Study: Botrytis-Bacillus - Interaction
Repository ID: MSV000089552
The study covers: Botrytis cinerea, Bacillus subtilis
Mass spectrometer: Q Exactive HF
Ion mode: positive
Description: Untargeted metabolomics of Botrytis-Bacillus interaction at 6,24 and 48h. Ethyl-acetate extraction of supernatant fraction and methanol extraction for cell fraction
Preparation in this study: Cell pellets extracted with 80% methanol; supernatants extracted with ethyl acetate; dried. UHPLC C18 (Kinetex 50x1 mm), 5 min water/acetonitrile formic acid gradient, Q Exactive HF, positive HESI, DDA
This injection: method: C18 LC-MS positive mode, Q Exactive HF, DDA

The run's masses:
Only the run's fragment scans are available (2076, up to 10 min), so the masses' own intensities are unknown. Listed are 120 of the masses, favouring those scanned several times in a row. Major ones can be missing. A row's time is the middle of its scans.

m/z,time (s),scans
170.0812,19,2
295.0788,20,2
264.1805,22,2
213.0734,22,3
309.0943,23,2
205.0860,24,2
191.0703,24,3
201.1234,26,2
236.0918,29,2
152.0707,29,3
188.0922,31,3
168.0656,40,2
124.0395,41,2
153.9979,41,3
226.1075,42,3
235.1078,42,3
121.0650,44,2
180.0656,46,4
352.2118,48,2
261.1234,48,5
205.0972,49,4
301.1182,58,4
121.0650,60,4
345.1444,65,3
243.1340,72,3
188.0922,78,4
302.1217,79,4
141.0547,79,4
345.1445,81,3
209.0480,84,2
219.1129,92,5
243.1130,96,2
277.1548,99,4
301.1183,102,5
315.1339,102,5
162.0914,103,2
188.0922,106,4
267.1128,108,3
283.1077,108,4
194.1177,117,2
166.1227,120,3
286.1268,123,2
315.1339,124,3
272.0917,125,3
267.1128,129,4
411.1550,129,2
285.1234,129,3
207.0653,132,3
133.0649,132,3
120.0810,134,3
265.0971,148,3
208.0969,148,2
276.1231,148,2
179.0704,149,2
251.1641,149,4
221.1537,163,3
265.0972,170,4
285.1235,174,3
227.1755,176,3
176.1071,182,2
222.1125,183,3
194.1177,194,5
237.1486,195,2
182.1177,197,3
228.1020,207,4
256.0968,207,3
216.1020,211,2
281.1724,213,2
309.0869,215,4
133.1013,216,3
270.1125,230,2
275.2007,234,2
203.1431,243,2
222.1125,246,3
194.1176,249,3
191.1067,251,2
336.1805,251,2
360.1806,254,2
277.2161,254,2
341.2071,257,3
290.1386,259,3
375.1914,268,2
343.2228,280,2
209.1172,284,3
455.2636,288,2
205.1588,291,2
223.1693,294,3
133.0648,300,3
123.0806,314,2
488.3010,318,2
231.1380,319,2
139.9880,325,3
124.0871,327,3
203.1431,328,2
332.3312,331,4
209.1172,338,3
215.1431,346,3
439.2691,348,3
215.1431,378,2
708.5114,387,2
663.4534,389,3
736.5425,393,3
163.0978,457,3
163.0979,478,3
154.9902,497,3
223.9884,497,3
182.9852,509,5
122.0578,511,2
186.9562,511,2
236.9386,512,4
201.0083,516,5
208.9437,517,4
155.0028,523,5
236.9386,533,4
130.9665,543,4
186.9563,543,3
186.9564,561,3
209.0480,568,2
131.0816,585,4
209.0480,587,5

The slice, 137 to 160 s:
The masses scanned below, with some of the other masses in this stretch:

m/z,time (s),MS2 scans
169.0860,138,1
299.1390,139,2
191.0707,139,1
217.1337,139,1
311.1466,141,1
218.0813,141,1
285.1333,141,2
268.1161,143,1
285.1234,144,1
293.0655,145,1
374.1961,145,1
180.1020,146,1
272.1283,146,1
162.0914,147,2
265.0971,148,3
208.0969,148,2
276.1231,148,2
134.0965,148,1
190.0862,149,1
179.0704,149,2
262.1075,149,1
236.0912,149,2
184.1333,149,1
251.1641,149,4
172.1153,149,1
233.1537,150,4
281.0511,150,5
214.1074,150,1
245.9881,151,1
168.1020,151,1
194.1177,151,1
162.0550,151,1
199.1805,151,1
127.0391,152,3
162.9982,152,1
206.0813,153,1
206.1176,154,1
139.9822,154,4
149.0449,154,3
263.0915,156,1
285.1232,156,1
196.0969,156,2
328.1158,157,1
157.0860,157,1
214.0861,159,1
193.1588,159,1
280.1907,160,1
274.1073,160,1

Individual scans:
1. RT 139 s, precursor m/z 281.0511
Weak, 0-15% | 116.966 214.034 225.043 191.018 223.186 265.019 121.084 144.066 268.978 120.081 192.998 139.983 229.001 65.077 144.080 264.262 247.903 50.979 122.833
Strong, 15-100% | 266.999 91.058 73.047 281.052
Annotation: Reads as siloxane background ion. (p = 0.95)

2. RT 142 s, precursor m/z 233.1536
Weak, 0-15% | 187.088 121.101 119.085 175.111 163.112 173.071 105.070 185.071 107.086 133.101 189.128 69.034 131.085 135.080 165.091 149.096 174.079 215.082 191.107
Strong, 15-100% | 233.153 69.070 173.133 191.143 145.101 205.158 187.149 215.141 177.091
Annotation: Ion formula C15H21O2+; adduct and structure open. (p = 0.99).
Fragment ions:
233.153 = C15H21O2+ (precursor)
191.143 = C13H19O+
191.107 = C12H15O2+
189.128 = C13H17O+
187.149 = C14H19+
177.091 = C11H13O2+
175.111 = C12H15O+
173.133 = C13H17+
165.091 = C10H13O2+
163.112 = C11H15O+
149.096 = C10H13O+
145.101 = C11H13+
135.080 = C9H11O+
133.101 = C10H13+
131.085 = C10H11+
121.101 = C9H13+
119.085 = C9H11+
107.086 = C8H11+
105.070 = C8H9+
69.070 = C5H9+
69.034 = C4H5O+

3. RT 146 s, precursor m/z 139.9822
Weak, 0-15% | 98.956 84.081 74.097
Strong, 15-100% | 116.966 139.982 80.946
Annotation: Reads as inorganic or metal-containing ion. (p = 0.65)

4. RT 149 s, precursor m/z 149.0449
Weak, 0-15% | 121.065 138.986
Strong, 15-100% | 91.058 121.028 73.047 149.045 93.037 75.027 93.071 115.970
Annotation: Formula: undetermined. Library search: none.

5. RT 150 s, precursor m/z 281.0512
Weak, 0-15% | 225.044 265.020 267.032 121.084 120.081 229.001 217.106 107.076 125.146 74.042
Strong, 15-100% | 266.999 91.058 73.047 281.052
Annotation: Reads as siloxane background ion. (p = 0.95)

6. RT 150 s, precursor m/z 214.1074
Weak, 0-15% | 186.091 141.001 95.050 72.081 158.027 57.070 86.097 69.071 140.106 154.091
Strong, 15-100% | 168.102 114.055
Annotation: Ion formula C10H16NO4+; adduct and structure open. (p = 1.00).
Fragment ions:
168.102 = C9H14NO2+
114.055 = C5H8NO2+
95.050 = C6H7O+
86.097 = C5H12N+
72.081 = C4H10N+
57.070 = C4H9+

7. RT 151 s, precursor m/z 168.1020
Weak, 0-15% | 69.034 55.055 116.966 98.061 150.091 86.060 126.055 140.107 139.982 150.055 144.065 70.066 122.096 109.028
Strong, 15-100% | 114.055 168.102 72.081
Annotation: Ion formula C9H14NO2+; adduct and structure open. (p = 0.99).
Structure candidates for C9H15NO3 [M+H-H2O]+, most likely first:
1-(2-hydroxybutyl)-3-methylpyrrolidine-2,5-dione, CCC(O)CN1C(=O)CC(C)C1=O: 0.13
CC1CC(=O)N(C(C)(C)CO)C1=O: 0.03
not listed: 0.84
Fragment ions:
168.102 = C9H14NO2+ (precursor)
150.091 = C9H12NO+
140.107 = C8H14NO+
126.055 = C6H8NO2+
114.055 = C5H8NO2+
98.061 = C5H8NO+
86.060 = C4H8NO+
72.081 = C4H10N+
69.034 = C4H5O+
55.055 = C4H7+

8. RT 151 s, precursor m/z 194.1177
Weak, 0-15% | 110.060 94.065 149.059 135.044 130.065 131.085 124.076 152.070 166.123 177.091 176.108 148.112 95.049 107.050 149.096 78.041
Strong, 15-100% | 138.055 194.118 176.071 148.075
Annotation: C11H16NO2+; most likely C11H15NO2 as [M+H]+. No structure assigned. (p = 0.73).
Structure candidates for C11H15NO2 [M+H]+, most likely first:
Butyl 4-aminobenzoate, CCCCOC(=O)c1ccc(N)cc1: 0.06
Tert-butyl 3-aminobenzoate, CC(C)(C)OC(=O)c1cccc(N)c1: 0.04
not listed: 0.90
Fragment ions:
194.118 = C11H16NO2+ (precursor)
177.091 = C11H13O2+
176.108 = C11H14NO+
166.123 = C10H16NO+
152.070 = C8H10NO2+
149.096 = C10H13O+
149.059 = C9H9O2+
148.112 = C10H14N+
148.075 = C9H10NO+
138.055 = C7H8NO2+
135.044 = C8H7O2+
130.065 = C9H8N+
124.076 = C7H10NO+
110.060 = C6H8NO+
107.050 = C7H7O+
95.049 = C6H7O+
94.065 = C6H8N+

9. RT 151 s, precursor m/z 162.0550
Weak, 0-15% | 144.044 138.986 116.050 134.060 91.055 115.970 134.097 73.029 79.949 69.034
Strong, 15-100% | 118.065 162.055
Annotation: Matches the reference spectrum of Indole-3-carboxylic acid. Formula C9H7NO2, ion [M+H]+, structure O=C(O)c1c[nH]c2ccccc12. Belongs to Indoles and derivatives.
Fragment ions:
162.055 = C9H8NO2+ (precursor)
144.044 = C9H6NO+
134.060 = C8H8NO+
118.065 = C8H8N+
116.050 = C8H6N+
91.055 = C7H7+

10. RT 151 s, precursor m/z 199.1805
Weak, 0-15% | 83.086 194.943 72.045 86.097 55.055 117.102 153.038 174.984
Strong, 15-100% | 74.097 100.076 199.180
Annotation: C11H23N2O+; most likely C11H22N2O as [M+H]+. No structure assigned. (p = 0.95). Class: Organic carbonic acids and derivatives.
Structure candidates for C11H22N2O [M+H]+, most likely first:
3-cyclohexyl-1,1-diethylurea, CCN(CC)C(=O)NC1CCCCC1: 0.20
not listed: 0.80
Fragment ions:
199.180 = C11H23N2O+ (precursor)
100.076 = C5H10NO+
83.086 = C6H11+
74.097 = C4H12N+
72.045 = C3H6NO+

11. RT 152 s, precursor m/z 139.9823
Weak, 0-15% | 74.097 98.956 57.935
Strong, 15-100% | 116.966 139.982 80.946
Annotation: Reads as inorganic or metal-containing ion. (p = 0.65)

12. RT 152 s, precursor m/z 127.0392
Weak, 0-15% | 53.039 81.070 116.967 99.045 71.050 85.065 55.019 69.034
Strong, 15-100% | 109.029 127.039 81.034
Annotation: Ion formula C6H7O3+; adduct and structure open. (p = 1.00).
Fragment ions:
127.039 = C6H7O3+ (precursor)
109.029 = C6H5O2+
99.045 = C5H7O2+
81.034 = C5H5O+
71.050 = C4H7O+
53.039 = C4H5+

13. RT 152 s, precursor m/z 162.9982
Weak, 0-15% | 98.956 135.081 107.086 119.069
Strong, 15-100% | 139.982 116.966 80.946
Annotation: Reads as inorganic or metal-containing ion. (p = 0.80)

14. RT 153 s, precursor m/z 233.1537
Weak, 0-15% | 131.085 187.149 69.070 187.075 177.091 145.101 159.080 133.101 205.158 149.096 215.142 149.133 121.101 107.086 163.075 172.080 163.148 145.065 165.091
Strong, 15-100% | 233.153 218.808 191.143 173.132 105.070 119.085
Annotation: Ion formula C15H21O2+; adduct and structure open. (p = 1.00). Class: Prenol lipids.
Fragment ions:
233.153 = C15H21O2+ (precursor)
191.143 = C13H19O+
187.149 = C14H19+
177.091 = C11H13O2+
173.132 = C13H17+
165.091 = C10H13O2+
163.148 = C12H19+
159.080 = C11H11O+
149.133 = C11H17+
149.096 = C10H13O+
145.101 = C11H13+
145.065 = C10H9O+
133.101 = C10H13+
131.085 = C10H11+
121.101 = C9H13+
119.085 = C9H11+
107.086 = C8H11+
105.070 = C8H9+
69.070 = C5H9+

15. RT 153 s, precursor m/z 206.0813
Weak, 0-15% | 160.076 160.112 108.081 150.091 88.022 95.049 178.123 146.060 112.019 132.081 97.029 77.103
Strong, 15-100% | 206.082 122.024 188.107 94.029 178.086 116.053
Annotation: Ion formula C11H12NO3+; adduct and structure open. (p = 0.99).
Fragment ions:
206.082 = C11H12NO3+ (precursor)
178.086 = C10H12NO2+
160.076 = C10H10NO+
150.091 = C9H12NO+
146.060 = C9H8NO+
132.081 = C9H10N+
122.024 = C6H4NO2+
108.081 = C7H10N+
97.029 = C5H5O2+
95.049 = C6H7O+
94.029 = C5H4NO+

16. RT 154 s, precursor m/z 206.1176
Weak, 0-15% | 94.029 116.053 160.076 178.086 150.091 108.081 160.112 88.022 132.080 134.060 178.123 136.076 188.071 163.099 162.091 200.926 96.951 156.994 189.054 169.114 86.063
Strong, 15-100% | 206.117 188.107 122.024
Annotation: Ion formula C12H16NO2+; adduct and structure open. (p = 0.99).
Fragment ions:
206.117 = C12H16NO2+ (precursor)
188.107 = C12H14NO+
178.123 = C11H16NO+
178.086 = C10H12NO2+
162.091 = C10H12NO+
160.112 = C11H14N+
160.076 = C10H10NO+
150.091 = C9H12NO+
136.076 = C8H10NO+
134.060 = C8H8NO+
132.080 = C9H10N+
122.024 = C6H4NO2+
108.081 = C7H10N+
94.029 = C5H4NO+

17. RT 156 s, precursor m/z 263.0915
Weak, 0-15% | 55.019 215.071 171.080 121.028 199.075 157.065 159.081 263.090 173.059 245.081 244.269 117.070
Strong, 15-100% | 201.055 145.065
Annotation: Ion formula C14H15O5+; adduct and structure open. (p = 0.99).
Fragment ions:
263.090 = C14H15O5+ (precursor)
215.071 = C13H11O3+
201.055 = C12H9O3+
199.075 = C13H11O2+
171.080 = C12H11O+
159.081 = C11H11O+
157.065 = C11H9O+
145.065 = C10H9O+
121.028 = C7H5O2+
55.019 = C3H3O+

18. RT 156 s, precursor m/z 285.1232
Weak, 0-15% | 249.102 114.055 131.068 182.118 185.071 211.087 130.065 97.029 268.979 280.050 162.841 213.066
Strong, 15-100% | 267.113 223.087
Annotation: C16H17N2O3+; most likely C16H16N2O3 as [M+H]+. No structure assigned. (p = 0.79).
Fragment ions:
267.113 = C16H15N2O2+
249.102 = C16H13N2O+
223.087 = C14H11N2O+
211.087 = C13H11N2O+
185.071 = C11H9N2O+
130.065 = C9H8N+
114.055 = C5H8NO2+

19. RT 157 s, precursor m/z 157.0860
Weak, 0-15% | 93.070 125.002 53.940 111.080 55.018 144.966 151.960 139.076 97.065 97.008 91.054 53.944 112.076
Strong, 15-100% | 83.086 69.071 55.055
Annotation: Ion formula C8H13O3+; adduct and structure open. (p = 1.00).
Fragment ions:
111.080 = C7H11O+
93.070 = C7H9+
83.086 = C6H11+
69.071 = C5H9+
55.055 = C4H7+
55.018 = C3H3O+

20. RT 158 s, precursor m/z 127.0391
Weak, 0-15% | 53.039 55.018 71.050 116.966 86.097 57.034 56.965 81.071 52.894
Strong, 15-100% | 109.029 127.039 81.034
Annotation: Ion formula C6H7O3+; adduct and structure open. (p = 1.00).
Fragment ions:
127.039 = C6H7O3+ (precursor)
109.029 = C6H5O2+
81.034 = C5H5O+
71.050 = C4H7O+
57.034 = C3H5O+
55.018 = C3H3O+
53.039 = C4H5+

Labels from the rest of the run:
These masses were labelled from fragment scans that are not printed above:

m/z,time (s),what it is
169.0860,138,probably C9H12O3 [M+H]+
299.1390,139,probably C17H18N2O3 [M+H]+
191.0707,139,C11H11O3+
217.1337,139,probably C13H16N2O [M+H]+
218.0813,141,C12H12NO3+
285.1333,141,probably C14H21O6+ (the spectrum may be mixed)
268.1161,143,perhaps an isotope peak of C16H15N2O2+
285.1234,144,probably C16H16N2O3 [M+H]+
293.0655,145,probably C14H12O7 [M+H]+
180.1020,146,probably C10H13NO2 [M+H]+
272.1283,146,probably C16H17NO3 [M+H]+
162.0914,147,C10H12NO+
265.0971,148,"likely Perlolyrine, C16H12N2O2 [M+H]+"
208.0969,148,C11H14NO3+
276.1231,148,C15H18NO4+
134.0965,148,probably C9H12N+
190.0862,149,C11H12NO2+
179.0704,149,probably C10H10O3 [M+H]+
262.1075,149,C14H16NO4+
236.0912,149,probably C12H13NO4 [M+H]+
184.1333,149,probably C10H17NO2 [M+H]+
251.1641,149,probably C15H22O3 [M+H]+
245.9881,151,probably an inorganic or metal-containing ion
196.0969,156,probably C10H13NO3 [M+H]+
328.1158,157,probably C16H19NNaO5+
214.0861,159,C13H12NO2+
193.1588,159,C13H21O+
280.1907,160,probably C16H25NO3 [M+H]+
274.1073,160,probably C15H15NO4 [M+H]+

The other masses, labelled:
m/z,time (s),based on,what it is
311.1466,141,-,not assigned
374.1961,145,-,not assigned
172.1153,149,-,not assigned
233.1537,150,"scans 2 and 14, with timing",probably [M+H-H2O]+ of the molecule that gives 251.1641 (C15H22O3)
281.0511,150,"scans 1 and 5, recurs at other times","probably a siloxane background ion (perhaps background, or a peak's tail)"
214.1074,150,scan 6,C10H16NO4+
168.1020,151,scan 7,C9H14NO2+
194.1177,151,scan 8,probably C11H15NO2 [M+H]+
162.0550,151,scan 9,"putatively Indole-3-carboxylic acid, C9H7NO2 [M+H]+"
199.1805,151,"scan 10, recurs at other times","probably C11H22N2O [M+H]+ (perhaps background, or a peak's tail)"
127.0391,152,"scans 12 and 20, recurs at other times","C6H7O3+ (perhaps background, or a peak's tail)"
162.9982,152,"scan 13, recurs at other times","probably an inorganic or metal-containing ion (perhaps background, or a peak's tail)"
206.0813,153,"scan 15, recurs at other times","C11H12NO3+ (perhaps background, or a peak's tail)"
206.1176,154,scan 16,C12H16NO2+
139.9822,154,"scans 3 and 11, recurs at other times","probably an inorganic or metal-containing ion (perhaps background, or a peak's tail)"
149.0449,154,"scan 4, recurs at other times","not assigned (perhaps background, or a peak's tail)"
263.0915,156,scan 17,C14H15O5+
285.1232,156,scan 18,probably C16H16N2O3 [M+H]+
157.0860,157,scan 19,C8H13O3+

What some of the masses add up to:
- At 149 s, 2 masses probably come from one molecule, C15H22O3: 251.1641 [M+H]+ and 233.1537 [M+H-H2O]+.